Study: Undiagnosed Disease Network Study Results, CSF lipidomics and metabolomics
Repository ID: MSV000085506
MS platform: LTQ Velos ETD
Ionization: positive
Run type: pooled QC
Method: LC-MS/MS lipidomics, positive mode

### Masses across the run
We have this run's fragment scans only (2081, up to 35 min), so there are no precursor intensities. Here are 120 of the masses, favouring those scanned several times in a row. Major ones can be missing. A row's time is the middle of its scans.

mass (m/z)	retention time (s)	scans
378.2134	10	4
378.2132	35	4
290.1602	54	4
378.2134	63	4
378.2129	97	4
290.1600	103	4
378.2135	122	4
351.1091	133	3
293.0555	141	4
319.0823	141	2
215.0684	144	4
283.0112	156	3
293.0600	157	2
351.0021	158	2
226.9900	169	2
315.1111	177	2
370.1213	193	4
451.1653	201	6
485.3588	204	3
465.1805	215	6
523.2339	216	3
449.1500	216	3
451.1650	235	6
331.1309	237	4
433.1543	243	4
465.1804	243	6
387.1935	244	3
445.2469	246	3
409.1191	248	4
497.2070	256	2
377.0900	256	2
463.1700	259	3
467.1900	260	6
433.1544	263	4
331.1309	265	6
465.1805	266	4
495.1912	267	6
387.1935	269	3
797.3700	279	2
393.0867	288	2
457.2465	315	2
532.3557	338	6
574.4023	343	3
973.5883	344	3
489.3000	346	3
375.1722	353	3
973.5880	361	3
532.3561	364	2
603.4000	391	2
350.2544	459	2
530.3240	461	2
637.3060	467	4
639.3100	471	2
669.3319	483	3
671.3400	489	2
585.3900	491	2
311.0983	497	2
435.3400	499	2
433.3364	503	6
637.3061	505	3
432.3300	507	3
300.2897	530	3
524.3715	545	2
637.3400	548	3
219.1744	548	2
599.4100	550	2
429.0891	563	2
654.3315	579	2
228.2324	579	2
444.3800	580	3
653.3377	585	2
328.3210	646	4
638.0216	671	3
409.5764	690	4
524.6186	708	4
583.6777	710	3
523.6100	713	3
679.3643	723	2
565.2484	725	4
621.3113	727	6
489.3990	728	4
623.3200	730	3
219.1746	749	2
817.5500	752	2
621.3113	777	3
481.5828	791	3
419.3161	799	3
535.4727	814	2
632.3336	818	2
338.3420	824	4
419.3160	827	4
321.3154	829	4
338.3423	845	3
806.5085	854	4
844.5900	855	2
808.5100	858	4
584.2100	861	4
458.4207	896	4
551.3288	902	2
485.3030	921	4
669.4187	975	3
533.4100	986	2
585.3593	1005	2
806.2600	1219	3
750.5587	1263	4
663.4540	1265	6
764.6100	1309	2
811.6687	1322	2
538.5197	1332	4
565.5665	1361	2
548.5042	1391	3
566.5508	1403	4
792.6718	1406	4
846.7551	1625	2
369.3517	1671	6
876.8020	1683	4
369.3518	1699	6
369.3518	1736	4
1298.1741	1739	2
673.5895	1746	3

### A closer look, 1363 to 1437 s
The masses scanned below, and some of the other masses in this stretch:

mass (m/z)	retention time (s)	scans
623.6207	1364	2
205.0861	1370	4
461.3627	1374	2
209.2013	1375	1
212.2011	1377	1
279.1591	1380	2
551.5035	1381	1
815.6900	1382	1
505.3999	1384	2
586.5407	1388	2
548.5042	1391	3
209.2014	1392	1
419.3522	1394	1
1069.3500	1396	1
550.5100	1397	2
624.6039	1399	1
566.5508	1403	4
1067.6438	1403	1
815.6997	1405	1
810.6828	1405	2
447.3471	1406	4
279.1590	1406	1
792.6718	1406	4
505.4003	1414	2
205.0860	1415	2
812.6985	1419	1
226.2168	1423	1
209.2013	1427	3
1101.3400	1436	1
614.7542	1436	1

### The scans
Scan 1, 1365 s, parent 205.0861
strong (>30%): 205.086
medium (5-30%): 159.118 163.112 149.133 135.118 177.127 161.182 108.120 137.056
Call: Composition C12H13O3+; not identified further. A better scan would help confirm this.

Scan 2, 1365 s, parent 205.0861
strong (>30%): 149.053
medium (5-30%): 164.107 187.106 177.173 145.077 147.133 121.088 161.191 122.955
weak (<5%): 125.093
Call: Ion formula probably C12H13O3+. A better scan would help confirm this. Much of the strong signal is not assigned to this ion.

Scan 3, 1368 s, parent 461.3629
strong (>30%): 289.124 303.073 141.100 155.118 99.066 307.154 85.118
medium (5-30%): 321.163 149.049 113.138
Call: Composition C29H49O4+; not identified further. A better scan would help confirm this. Much of the strong signal is not assigned to this ion.

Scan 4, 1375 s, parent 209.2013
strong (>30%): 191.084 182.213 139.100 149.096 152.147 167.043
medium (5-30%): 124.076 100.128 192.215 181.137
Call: Composition C13H25N2+; not identified further. A better scan would help confirm this. Much of the strong signal is not assigned to this ion.

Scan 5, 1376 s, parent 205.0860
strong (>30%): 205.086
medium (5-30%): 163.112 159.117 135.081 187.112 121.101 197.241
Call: Ion formula probably C12H13O3+. A better scan would help confirm this.

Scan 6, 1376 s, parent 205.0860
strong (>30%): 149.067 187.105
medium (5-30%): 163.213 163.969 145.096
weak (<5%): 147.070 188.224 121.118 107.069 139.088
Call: Ion formula probably C12H13O3+. Much of the strong signal is not assigned to this ion.

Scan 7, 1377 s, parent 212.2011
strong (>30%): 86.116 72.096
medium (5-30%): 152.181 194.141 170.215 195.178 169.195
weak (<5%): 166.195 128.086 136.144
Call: Ion formula probably C13H26NO+. A better scan would help confirm this. Much of the strong signal is not assigned to this ion.

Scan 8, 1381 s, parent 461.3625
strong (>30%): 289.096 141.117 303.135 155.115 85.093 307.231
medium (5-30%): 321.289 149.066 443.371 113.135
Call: Composition C29H49O4+; not identified further. A better scan would help confirm this. Much of the strong signal is not assigned to this ion.

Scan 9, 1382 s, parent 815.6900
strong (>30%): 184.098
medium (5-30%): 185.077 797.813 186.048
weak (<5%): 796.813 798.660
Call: Tentatively the lipid SM 42:2;O2 (C47H93N2O6P, [M+H]+). The selected precursor is its M+2 isotope peak. Estimated probability 0.59.

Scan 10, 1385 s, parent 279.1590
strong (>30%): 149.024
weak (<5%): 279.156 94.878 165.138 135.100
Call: C16H23O4+; most likely C16H22O4 as [M+H]+. No structure assigned. Estimated probability 0.80. Likely class: Benzene and substituted derivatives.
Peak assignments: m/z 149.024 C8H5O3+
Candidates for C16H22O4 [M+H]+, with the chance of each: Octyl hydrogen phthalate, CCCCCCCCOC(=O)c1ccccc1C(=O)O, p=0.28; Dibutyl phthalate, CCCCOC(=O)c1ccccc1C(=O)OCCCC, p=0.06; Diisobutyl phthalate, CC(C)COC(=O)c1ccccc1C(=O)OCC(C)C, p=0.06; not listed, p=0.60

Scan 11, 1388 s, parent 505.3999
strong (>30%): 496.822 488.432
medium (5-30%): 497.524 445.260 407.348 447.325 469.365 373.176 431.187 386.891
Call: Ion formula probably C30H53N2O4+. A better scan would help confirm this. Much of the strong signal is not assigned to this ion.

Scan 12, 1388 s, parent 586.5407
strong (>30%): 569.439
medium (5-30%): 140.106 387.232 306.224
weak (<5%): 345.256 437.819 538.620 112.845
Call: Ion formula probably C35H72NO5+. A better scan would help confirm this. Much of the strong signal is not assigned to this ion.

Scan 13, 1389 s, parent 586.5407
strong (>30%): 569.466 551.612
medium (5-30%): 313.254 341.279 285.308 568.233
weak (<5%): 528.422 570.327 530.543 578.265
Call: Composition C35H72NO5+; not identified further. A better scan would help confirm this. Much of the strong signal is not assigned to this ion.

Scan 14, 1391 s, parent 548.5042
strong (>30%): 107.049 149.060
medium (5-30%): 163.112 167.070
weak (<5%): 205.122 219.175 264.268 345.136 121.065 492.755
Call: Likely Irganox 1076, CCCCCCCCCCCCCCCCCCOC(=O)CCc1cc(C(C)(C)C)c(O)c(C(C)(C)C)c1 or a close isomer (C35H62O3, [M+NH4]+). Estimated probability 0.81. Likely class: Fatty Acyls.
Peak assignments: m/z 219.175 C15H23O+; m/z 205.122 C13H17O2+; m/z 167.070 C9H11O3+; m/z 163.112 C11H15O+; m/z 149.060 C9H9O2+; m/z 107.049 C7H7O+

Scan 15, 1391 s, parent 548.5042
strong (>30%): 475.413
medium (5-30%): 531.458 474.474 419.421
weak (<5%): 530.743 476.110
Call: Composition C35H66NO3+; not identified further. A better scan would help confirm this.

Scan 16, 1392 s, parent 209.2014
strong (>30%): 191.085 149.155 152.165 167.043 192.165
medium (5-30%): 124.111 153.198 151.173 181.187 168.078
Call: Composition C13H25N2+; not identified further. A better scan would help confirm this.

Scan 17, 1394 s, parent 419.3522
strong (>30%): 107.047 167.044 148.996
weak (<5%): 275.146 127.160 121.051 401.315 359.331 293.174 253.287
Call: Ion formula probably C27H47O3+. A better scan would help confirm this. Much of the strong signal is not assigned to this ion.

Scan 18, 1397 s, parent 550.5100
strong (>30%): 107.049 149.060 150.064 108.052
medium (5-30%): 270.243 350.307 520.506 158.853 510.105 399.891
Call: Ion formula probably C35H66NO3+. The selected precursor is its M+2 isotope peak. Estimated probability 0.72.

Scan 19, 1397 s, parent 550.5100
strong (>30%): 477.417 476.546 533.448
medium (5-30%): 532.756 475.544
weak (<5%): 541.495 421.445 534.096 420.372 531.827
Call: Ion formula probably C35H66NO3+. The selected precursor is its M+2 isotope peak. Estimated probability 0.68.

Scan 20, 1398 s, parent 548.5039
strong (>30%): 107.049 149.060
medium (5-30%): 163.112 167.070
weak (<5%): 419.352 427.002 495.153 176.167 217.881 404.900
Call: Likely Irganox 1076, CCCCCCCCCCCCCCCCCCOC(=O)CCc1cc(C(C)(C)C)c(O)c(C(C)(C)C)c1 or a close isomer (C35H62O3, [M+NH4]+). Estimated probability 0.81. Likely class: Fatty Acyls.
Peak assignments: m/z 167.070 C9H11O3+; m/z 163.112 C11H15O+; m/z 149.060 C9H9O2+; m/z 107.049 C7H7O+

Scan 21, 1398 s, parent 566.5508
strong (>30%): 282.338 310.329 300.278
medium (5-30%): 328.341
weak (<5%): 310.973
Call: Ion formula probably C36H72NO3+. A better scan would help confirm this. Much of the strong signal is not assigned to this ion.

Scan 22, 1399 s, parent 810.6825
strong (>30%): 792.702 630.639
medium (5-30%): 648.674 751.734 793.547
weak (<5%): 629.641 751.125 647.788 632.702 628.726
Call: Ion formula probably C48H92NO8+. Much of the strong signal is not assigned to this ion.

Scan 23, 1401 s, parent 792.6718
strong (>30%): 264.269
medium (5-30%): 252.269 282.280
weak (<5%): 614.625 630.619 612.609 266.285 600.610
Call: Probably HexCer 42:2;O2, C48H91NO8, as [M+H-H2O]+. Estimated probability 0.73.
Peak assignments: m/z 282.280 C18H36NO+; m/z 264.269 C18H34N+; m/z 252.269 C17H34N+

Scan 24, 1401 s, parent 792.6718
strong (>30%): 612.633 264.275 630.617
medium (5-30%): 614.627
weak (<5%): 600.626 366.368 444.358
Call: Ion formula probably C48H90NO7+.

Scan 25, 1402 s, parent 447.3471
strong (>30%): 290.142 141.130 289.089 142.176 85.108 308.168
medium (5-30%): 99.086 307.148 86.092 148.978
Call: Ion formula probably C28H47O4+. A better scan would help confirm this. Much of the strong signal is not assigned to this ion.

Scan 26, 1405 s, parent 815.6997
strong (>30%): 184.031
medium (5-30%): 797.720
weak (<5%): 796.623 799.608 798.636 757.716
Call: Tentatively the lipid SM 42:1;O2 (C47H95N2O6P, [M+H]+). Estimated probability 0.63.

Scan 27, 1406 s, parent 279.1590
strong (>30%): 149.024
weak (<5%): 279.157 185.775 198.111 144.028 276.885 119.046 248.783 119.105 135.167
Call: C16H23O4+; most likely C16H22O4 as [M+H]+. No structure assigned. Estimated probability 0.89. Likely class: Benzene and substituted derivatives.
Peak assignments: m/z 279.157 precursor; m/z 149.024 C8H5O3+

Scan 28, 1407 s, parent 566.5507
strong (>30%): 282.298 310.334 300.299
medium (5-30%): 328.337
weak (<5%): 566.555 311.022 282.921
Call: Ion formula probably C36H72NO3+. A better scan would help confirm this. Much of the strong signal is not assigned to this ion.

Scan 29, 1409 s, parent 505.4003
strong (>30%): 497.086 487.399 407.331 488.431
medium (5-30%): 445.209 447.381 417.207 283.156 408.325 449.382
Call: Ion formula probably C30H53N2O4+. A better scan would help confirm this.

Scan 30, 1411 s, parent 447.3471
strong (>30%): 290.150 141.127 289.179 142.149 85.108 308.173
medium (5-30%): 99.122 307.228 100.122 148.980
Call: Ion formula probably C28H47O4+.

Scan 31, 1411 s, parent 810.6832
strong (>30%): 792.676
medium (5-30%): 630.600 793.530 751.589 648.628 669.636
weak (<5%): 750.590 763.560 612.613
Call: Probably HexCer 42:2;O2, C48H91NO8, as [M+H]+. Estimated probability 0.74.
Peak assignments: m/z 792.676 C48H90NO7+ loss of H2O; m/z 648.628 C42H82NO3+; m/z 630.600 C45H76N+

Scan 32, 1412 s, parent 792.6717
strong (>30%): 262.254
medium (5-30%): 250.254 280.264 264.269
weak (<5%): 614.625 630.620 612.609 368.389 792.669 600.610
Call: Tentatively the lipid HexCer 42:2;O2 (C48H91NO8, [M+H-H2O]+). Estimated probability 0.61.
Peak assignments: m/z 792.669 precursor; m/z 614.625 C42H80NO+; m/z 280.264 C18H34NO+; m/z 264.269 C18H34N+; m/z 262.254 C18H32N+; m/z 250.254 C17H32N+

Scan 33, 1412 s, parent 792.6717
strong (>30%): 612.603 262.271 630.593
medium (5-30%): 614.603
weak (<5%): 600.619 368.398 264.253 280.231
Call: Composition C48H90NO7+; not identified further. A better scan would help confirm this.

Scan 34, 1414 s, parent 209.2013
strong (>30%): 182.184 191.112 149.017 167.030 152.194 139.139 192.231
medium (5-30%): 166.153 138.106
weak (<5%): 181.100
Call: Composition C13H25N2+; not identified further. A better scan would help confirm this. Much of the strong signal is not assigned to this ion.

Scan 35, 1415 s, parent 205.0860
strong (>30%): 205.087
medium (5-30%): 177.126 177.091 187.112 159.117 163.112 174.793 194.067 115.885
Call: Ion formula probably C12H13O3+. A better scan would help confirm this.

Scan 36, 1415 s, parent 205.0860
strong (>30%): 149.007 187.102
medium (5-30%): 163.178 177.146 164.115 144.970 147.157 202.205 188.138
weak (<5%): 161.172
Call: Composition C12H13O3+; not identified further. A better scan would help confirm this. Much of the strong signal is not assigned to this ion.

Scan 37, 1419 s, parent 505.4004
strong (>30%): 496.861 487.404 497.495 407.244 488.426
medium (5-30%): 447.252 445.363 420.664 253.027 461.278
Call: Ion formula probably C30H53N2O4+. A better scan would help confirm this.

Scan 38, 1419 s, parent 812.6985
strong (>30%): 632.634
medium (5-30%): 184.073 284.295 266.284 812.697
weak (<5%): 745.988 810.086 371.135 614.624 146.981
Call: Tentatively the lipid HexCer 42:1;O2 (C48H93NO8, [M+H]+). Estimated probability 0.60.
Peak assignments: m/z 812.697 precursor; m/z 632.634 C42H82NO2+; m/z 284.295 C18H38NO+; m/z 266.284 C18H36N+

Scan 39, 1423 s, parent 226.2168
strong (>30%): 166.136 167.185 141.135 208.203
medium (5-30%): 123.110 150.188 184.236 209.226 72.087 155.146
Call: Ion formula probably C14H28NO+.

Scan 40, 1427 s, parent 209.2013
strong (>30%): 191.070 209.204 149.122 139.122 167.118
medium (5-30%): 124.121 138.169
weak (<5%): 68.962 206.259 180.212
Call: Composition C13H25N2+; not identified further. A better scan would help confirm this.

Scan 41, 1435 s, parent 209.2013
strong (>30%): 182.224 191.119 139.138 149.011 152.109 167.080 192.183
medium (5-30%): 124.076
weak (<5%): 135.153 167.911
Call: Ion formula probably C13H25N2+. A better scan would help confirm this. Much of the strong signal is not assigned to this ion.

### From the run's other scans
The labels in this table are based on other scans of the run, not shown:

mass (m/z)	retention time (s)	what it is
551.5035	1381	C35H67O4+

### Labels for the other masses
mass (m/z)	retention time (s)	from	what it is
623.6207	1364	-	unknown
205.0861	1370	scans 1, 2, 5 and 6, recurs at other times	probably C12H13O3+ (perhaps background, or a peak's tail)
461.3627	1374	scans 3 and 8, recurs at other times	probably C29H49O4+ (the spectrum may be mixed) (perhaps background, or a peak's tail)
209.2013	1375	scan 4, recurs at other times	probably C13H25N2+ (the spectrum may be mixed) (perhaps background, or a peak's tail)
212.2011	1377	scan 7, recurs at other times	tentatively C13H26NO+ (the spectrum may be mixed) (perhaps background, or a peak's tail)
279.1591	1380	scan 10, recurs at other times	probably C16H22O4 [M+H]+ (perhaps background, or a peak's tail)
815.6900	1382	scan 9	perhaps an isotope peak of C47H94N2O6P+
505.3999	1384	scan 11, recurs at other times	tentatively C30H53N2O4+ (the spectrum may be mixed) (perhaps background, or a peak's tail)
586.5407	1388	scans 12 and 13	tentatively C35H72NO5+ (the spectrum may be mixed)
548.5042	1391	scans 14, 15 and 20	likely Irganox 1076 or an isomer, C35H62O3 [M+NH4]+, usually a lab contaminant
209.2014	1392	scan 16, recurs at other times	probably C13H25N2+ (perhaps background, or a peak's tail)
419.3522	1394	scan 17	tentatively C27H47O3+ (the spectrum may be mixed)
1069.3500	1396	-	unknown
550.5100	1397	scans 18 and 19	perhaps an isotope peak of C35H66NO3+
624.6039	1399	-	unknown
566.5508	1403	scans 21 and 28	tentatively C36H72NO3+ (the spectrum may be mixed)
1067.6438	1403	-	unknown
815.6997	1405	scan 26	tentatively SM 42:1;O2, C47H95N2O6P [M+H]+
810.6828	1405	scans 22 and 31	likely HexCer 42:2;O2, C48H91NO8 [M+H]+
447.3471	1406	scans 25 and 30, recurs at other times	tentatively C28H47O4+ (the spectrum may be mixed) (perhaps background, or a peak's tail)
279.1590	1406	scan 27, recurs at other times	probably C16H22O4 [M+H]+ (perhaps background, or a peak's tail)
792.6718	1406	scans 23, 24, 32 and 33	likely HexCer 42:2;O2, C48H91NO8 [M+H-H2O]+
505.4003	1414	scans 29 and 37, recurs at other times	tentatively C30H53N2O4+ (perhaps background, or a peak's tail)
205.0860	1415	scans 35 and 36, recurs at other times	tentatively C12H13O3+ (perhaps background, or a peak's tail)
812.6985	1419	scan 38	tentatively HexCer 42:1;O2, C48H93NO8 [M+H]+
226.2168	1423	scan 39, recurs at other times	tentatively C14H28NO+ (perhaps background, or a peak's tail)
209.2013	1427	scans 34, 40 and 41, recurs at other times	probably C13H25N2+ (the spectrum may be mixed) (perhaps background, or a peak's tail)
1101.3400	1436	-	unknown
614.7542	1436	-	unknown